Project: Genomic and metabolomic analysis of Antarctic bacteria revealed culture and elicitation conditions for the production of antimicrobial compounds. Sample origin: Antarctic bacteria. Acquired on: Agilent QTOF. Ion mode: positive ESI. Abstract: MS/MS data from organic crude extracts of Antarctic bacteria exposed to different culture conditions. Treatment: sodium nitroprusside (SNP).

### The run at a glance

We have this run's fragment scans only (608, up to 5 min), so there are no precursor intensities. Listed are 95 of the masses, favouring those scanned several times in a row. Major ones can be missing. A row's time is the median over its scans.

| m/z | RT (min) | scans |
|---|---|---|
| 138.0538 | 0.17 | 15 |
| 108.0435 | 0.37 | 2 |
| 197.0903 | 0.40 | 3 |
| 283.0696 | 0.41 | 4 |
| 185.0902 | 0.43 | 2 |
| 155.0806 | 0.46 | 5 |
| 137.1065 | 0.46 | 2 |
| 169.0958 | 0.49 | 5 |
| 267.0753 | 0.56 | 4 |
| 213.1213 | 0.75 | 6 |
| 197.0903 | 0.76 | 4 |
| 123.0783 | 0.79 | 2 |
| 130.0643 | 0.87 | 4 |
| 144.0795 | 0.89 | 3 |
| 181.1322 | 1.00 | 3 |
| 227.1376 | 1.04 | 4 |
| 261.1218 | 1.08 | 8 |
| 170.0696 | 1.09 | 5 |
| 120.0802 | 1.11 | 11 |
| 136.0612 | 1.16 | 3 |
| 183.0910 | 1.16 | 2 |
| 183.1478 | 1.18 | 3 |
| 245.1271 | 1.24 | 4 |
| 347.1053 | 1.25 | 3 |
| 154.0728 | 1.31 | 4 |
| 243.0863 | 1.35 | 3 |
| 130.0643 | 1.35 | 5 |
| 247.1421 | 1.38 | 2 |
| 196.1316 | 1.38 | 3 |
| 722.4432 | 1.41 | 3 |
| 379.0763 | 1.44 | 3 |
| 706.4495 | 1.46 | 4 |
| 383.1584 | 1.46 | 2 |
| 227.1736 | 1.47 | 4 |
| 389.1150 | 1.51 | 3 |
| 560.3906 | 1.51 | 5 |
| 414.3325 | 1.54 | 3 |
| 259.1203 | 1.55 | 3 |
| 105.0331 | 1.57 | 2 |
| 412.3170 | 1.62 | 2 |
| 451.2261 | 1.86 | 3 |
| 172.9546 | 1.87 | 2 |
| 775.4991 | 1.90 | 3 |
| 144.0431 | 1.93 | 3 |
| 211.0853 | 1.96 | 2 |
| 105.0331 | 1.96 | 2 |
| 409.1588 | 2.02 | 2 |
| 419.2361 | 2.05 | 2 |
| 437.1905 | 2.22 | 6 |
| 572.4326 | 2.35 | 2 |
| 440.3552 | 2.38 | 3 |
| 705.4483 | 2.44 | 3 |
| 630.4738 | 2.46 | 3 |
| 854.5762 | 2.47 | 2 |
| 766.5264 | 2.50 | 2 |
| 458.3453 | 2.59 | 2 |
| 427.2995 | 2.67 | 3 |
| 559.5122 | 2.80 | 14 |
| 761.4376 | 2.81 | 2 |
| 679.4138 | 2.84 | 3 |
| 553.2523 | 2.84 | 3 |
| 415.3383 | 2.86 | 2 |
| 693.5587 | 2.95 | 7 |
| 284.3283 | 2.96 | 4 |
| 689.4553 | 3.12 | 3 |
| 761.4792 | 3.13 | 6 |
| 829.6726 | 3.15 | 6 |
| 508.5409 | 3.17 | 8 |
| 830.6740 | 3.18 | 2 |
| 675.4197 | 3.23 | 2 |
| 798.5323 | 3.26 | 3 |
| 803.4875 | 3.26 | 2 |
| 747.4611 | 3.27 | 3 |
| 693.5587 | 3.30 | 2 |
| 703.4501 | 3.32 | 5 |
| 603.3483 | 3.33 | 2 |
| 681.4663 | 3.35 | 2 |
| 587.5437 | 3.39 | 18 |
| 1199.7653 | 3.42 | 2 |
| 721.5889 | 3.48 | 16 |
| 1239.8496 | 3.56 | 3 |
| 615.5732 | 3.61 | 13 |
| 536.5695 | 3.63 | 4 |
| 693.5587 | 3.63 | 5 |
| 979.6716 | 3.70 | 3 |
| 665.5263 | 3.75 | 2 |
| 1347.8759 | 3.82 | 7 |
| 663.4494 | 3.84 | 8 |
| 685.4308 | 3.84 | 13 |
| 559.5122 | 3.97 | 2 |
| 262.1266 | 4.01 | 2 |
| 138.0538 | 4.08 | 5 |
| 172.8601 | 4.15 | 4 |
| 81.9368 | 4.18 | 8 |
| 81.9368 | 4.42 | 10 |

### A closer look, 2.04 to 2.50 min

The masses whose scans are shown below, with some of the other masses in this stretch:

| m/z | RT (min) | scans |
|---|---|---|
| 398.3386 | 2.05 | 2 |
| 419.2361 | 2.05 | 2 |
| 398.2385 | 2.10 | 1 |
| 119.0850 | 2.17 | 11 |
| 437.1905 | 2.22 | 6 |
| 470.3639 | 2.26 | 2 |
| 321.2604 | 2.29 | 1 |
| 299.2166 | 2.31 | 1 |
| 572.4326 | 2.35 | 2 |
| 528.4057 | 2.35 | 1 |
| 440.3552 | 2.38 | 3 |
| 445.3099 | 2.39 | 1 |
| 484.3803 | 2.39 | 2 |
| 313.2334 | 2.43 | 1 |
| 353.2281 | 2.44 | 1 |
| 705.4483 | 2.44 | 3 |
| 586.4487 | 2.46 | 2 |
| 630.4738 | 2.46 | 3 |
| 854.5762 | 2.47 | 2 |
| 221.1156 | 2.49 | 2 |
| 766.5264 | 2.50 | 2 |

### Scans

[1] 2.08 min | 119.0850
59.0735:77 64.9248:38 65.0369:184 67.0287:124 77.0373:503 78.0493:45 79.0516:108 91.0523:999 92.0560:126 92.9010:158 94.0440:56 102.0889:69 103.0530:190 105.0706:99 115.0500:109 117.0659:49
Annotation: The ion is C9H11+. Confidence 1.00. Likely class: Benzene and substituted derivatives.
Assigned peaks:
  m/z 105.0706 C8H9+ (CH2 lost)
  m/z 103.0530 C8H7+ (CH4 lost)
  m/z 91.0523 C7H7+ (C2H4 lost)
  m/z 77.0373 C6H5+ (C3H6 lost)
  m/z 65.0369 C5H5+ (C4H6 lost)

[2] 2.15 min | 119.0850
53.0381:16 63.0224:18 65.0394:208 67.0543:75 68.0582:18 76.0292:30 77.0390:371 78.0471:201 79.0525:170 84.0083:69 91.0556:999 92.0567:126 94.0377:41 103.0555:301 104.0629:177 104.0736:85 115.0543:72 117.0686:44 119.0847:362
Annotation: The ion is C9H11+. Confidence 1.00.
Assigned peaks:
  m/z 119.0847 precursor
  m/z 103.0555 C8H7+ (CH4 lost)
  m/z 91.0556 C7H7+ (C2H4 lost)
  m/z 79.0525 C6H7+ (C3H4 lost)
  m/z 77.0390 C6H5+ (C3H6 lost)
  m/z 67.0543 C5H7+ (C4H4 lost)
  m/z 65.0394 C5H5+ (C4H6 lost)

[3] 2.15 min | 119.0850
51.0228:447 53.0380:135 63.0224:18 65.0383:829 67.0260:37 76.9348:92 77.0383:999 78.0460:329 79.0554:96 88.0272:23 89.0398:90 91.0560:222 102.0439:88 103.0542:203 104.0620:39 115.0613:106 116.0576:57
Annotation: The ion is C9H11+. Confidence 0.99.
Assigned peaks:
  m/z 103.0542 C8H7+ (CH4 lost)
  m/z 89.0398 C7H5+ (C2H6 lost)
  m/z 79.0554 C6H7+ (C3H4 lost)
  m/z 77.0383 C6H5+ (C3H6 lost)
  m/z 65.0383 C5H5+ (C4H6 lost)
  m/z 53.0380 C4H5+ (C5H6 lost)
  m/z 51.0228 C4H3+ (C5H8 lost)

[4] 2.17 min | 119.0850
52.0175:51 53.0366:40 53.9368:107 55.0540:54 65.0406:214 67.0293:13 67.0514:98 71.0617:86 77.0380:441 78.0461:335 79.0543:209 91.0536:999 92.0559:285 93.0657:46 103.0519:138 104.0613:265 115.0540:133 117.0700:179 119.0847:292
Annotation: The ion is C9H11+. Confidence 1.00. Likely class: Benzene and substituted derivatives.
Assigned peaks:
  m/z 119.0847 precursor
  m/z 91.0536 C7H7+ (C2H4 lost)
  m/z 79.0543 C6H7+ (C3H4 lost)
  m/z 77.0380 C6H5+ (C3H6 lost)
  m/z 55.0540 C4H7+ (C5H4 lost)

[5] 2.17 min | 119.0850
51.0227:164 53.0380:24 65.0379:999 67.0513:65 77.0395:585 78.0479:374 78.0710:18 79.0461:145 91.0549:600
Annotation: The ion is C9H11+. Confidence 0.99.
Assigned peaks:
  m/z 91.0549 C7H7+ (C2H4 lost)
  m/z 77.0395 C6H5+ (C3H6 lost)
  m/z 65.0379 C5H5+ (C4H6 lost)
  m/z 51.0227 C4H3+ (C5H8 lost)

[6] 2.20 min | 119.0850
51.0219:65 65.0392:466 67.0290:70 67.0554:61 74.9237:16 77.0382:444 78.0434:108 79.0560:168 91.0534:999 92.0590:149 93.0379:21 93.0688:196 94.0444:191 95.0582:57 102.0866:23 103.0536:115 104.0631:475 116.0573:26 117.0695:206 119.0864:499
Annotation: The ion is C9H11+. Confidence 1.00. Likely class: Benzene and substituted derivatives.
Assigned peaks:
  m/z 119.0864 precursor
  m/z 103.0536 C8H7+ (CH4 lost)
  m/z 93.0688 C7H9+ (C2H2 lost)
  m/z 91.0534 C7H7+ (C2H4 lost)
  m/z 77.0382 C6H5+ (C3H6 lost)
  m/z 67.0554 C5H7+ (C4H4 lost)
  m/z 65.0392 C5H5+ (C4H6 lost)
  m/z 51.0219 C4H3+ (C5H8 lost)

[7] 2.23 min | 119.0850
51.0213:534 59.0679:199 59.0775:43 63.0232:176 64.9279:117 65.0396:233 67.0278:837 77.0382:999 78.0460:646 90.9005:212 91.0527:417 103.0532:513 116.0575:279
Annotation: The ion is C9H11+. Confidence 1.00.
Assigned peaks:
  m/z 103.0532 C8H7+ (CH4 lost)
  m/z 91.0527 C7H7+ (C2H4 lost)
  m/z 77.0382 C6H5+ (C3H6 lost)
  m/z 65.0396 C5H5+ (C4H6 lost)
  m/z 63.0232 C5H3+ (C4H8 lost)
  m/z 51.0213 C4H3+ (C5H8 lost)

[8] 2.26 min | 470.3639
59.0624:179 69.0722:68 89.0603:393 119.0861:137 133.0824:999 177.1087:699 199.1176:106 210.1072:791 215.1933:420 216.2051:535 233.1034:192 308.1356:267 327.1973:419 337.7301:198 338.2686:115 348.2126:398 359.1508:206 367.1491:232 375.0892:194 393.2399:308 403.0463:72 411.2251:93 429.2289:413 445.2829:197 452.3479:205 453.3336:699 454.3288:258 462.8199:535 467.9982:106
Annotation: Ion formula probably C23H52NO8+. A better scan would help confirm this. Some main peaks are unassigned, so the spectrum may be mixed.

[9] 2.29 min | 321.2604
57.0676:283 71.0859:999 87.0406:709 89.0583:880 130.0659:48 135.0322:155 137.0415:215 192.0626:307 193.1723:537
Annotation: Ion formula probably C17H37O5+. A better scan would help confirm this. Some main peaks are unassigned, so the spectrum may be mixed.

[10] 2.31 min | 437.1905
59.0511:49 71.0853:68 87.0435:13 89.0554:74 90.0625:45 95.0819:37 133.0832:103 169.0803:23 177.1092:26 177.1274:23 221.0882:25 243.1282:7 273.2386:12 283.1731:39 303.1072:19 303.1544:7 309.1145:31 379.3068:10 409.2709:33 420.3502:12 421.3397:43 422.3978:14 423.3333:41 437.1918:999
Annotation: Ion formula probably C24H30NaO6+. This ion alone may not settle the call.

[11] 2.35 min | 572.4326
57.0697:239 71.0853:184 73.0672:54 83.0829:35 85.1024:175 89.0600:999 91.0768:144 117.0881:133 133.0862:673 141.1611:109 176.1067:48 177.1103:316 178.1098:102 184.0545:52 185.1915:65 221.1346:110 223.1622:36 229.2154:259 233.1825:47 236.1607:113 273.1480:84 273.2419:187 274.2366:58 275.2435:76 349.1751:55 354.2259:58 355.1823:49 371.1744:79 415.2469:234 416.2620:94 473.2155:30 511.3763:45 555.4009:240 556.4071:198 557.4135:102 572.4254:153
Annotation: The ion is C28H62NO10+. Confidence 1.00. Likely class: Organooxygen compounds.
Assigned peaks:
  m/z 556.4071 C27H58NO10+ (CH4 lost)
  m/z 274.2366 C15H32NO3+
  m/z 273.2419 C16H33O3+
  m/z 273.1480 C17H21O3+
  m/z 229.2154 C14H29O2+
  m/z 177.1103 C8H17O4+
  m/z 176.1067 C11H14NO+
  m/z 133.0862 C6H13O3+
  m/z 89.0600 C4H9O2+
  m/z 85.1024 C6H13+
  m/z 71.0853 C5H11+
  m/z 57.0697 C4H9+

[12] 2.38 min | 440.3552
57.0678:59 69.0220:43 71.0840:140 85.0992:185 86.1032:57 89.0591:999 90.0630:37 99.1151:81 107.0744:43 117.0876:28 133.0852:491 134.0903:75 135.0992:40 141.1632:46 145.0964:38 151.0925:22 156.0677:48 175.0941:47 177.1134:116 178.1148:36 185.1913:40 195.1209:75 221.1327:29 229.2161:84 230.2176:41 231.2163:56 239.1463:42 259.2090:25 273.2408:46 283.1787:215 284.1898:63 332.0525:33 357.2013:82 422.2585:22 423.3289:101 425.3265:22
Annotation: Likely formula C22H46O7 ([M+NH4]+, ion C22H50NO7+). Confidence 0.97. Likely class: Organooxygen compounds.
Structure candidates for C22H46O7 [M+NH4]+, most likely first:
  0.45 CCCCCCCCCCOCCOCCOCCOCCOCCOCCO
  0.06 CC(C)CCCCCCCOCCOCCOCCOCCOCCOCCO
  0.49 not listed
Assigned peaks:
  m/z 423.3289 C22H47O7+ (NH3 lost)
  m/z 239.1463 C10H23O6+
  m/z 229.2161 C14H29O2+
  m/z 195.1209 C8H19O5+
  m/z 175.0941 C8H15O4+
  m/z 141.1632 C10H21+
  m/z 133.0852 C6H13O3+
  m/z 99.1151 C7H15+
  m/z 89.0591 C4H9O2+
  m/z 71.0840 C5H11+

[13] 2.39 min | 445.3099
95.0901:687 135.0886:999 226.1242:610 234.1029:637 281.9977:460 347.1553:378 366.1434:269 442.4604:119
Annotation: Elutes with scan 12, and together they fit one molecule, C22H46O7, as [M+NH4]+ there and [M+Na]+ here. So this ion is probably C22H46NaO7+.

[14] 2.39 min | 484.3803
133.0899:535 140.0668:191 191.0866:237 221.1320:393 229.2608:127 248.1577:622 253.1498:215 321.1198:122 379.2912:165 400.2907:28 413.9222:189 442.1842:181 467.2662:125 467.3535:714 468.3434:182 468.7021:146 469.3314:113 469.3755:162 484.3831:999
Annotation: Ion formula probably C24H54NO8+. A better scan would help confirm this.

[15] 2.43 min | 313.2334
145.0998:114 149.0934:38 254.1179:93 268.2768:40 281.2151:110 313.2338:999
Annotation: The ion is C16H34NaO4+. This ion alone may not settle the call.

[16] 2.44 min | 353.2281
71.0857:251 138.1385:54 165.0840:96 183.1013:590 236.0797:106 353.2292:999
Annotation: Ion formula probably C18H34NaO5+. This ion alone may not settle the call. Confidence 0.55.
Assigned peaks:
  m/z 353.2292 precursor
  m/z 183.1013 C10H15O3+
  m/z 71.0857 C5H11+

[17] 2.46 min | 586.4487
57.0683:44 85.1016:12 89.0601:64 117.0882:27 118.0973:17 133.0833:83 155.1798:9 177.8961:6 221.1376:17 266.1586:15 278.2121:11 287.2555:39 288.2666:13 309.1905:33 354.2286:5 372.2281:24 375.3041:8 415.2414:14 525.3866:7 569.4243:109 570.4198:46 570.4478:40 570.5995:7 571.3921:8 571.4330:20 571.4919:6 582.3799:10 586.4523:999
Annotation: The ion is C29H64NO10+. A better scan would help confirm this. Confidence 0.92.
Assigned peaks:
  m/z 586.4523 precursor
  m/z 570.4198 C28H60NO10+ (CH4 lost)
  m/z 569.4243 C29H61O10+ (NH3 lost)
  m/z 309.1905 C14H29O7+
  m/z 288.2666 C20H34N+
  m/z 287.2555 C17H35O3+
  m/z 278.2121 C17H28NO2+
  m/z 266.1586 C11H24NO6+
  m/z 221.1376 C10H21O5+
  m/z 155.1798 C11H23+
  m/z 89.0601 C4H9O2+
  m/z 85.1016 C6H13+
  m/z 57.0683 C4H9+

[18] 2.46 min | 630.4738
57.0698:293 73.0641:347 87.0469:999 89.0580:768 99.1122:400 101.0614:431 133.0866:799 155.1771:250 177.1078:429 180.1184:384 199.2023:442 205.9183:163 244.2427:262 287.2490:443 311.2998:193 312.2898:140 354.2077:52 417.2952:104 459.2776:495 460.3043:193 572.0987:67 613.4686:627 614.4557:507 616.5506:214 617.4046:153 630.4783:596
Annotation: Likely formula C31H64O11 ([M+NH4]+, ion C31H68NO11+). Some main peaks are unassigned, so the spectrum may be mixed.

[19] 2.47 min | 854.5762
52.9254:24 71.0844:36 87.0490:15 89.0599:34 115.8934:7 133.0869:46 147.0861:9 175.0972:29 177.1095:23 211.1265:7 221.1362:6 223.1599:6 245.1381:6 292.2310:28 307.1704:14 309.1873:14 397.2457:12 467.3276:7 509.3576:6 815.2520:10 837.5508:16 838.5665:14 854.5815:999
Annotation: Ion formula probably C43H84NO15+. A better scan would help confirm this. Confidence 0.88.
Assigned peaks:
  m/z 854.5815 precursor
  m/z 837.5508 C43H81O15+ (NH3 lost)
  m/z 467.3276 C34H43O+
  m/z 309.1873 C14H29O7+
  m/z 307.1704 C21H23O2+
  m/z 245.1381 C12H21O5+
  m/z 221.1362 C10H21O5+
  m/z 175.0972 C8H15O4+
  m/z 133.0869 C6H13O3+
  m/z 89.0599 C4H9O2+
  m/z 71.0844 C5H11+

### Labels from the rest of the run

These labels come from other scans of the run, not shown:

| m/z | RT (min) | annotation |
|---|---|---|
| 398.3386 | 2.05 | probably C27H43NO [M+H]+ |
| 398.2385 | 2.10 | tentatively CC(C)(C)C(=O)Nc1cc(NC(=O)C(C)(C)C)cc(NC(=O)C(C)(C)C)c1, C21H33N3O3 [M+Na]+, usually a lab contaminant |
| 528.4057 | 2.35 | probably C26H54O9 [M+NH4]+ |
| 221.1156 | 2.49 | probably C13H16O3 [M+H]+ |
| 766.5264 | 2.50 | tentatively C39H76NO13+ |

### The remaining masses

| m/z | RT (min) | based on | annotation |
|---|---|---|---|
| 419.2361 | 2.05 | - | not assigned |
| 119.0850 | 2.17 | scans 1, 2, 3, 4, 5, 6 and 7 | C9H11+ |
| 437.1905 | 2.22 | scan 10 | tentatively C24H30NaO6+ |
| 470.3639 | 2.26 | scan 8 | tentatively C23H52NO8+ (the spectrum may be mixed) |
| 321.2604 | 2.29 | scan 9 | tentatively C17H37O5+ (the spectrum may be mixed) |
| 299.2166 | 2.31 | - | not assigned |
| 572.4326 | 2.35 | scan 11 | C28H62NO10+ |
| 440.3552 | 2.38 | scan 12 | probably C22H46O7 [M+NH4]+ |
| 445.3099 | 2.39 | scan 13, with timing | probably [M+Na]+ of the molecule that gives 440.3552 (C22H46O7) |
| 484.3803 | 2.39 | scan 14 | tentatively C24H54NO8+ |
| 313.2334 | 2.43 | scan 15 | probably C16H34NaO4+ |
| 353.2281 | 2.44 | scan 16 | tentatively C18H34NaO5+ |
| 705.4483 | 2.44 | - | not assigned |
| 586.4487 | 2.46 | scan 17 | probably C29H64NO10+ |
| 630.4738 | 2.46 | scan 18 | probably C31H64O11 [M+NH4]+ (the spectrum may be mixed) |
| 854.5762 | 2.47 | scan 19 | tentatively C43H84NO15+ |

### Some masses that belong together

- At 2.38 min, 2 masses probably come from one molecule, C22H46O7: 440.3552 [M+NH4]+ and 445.3099 [M+Na]+.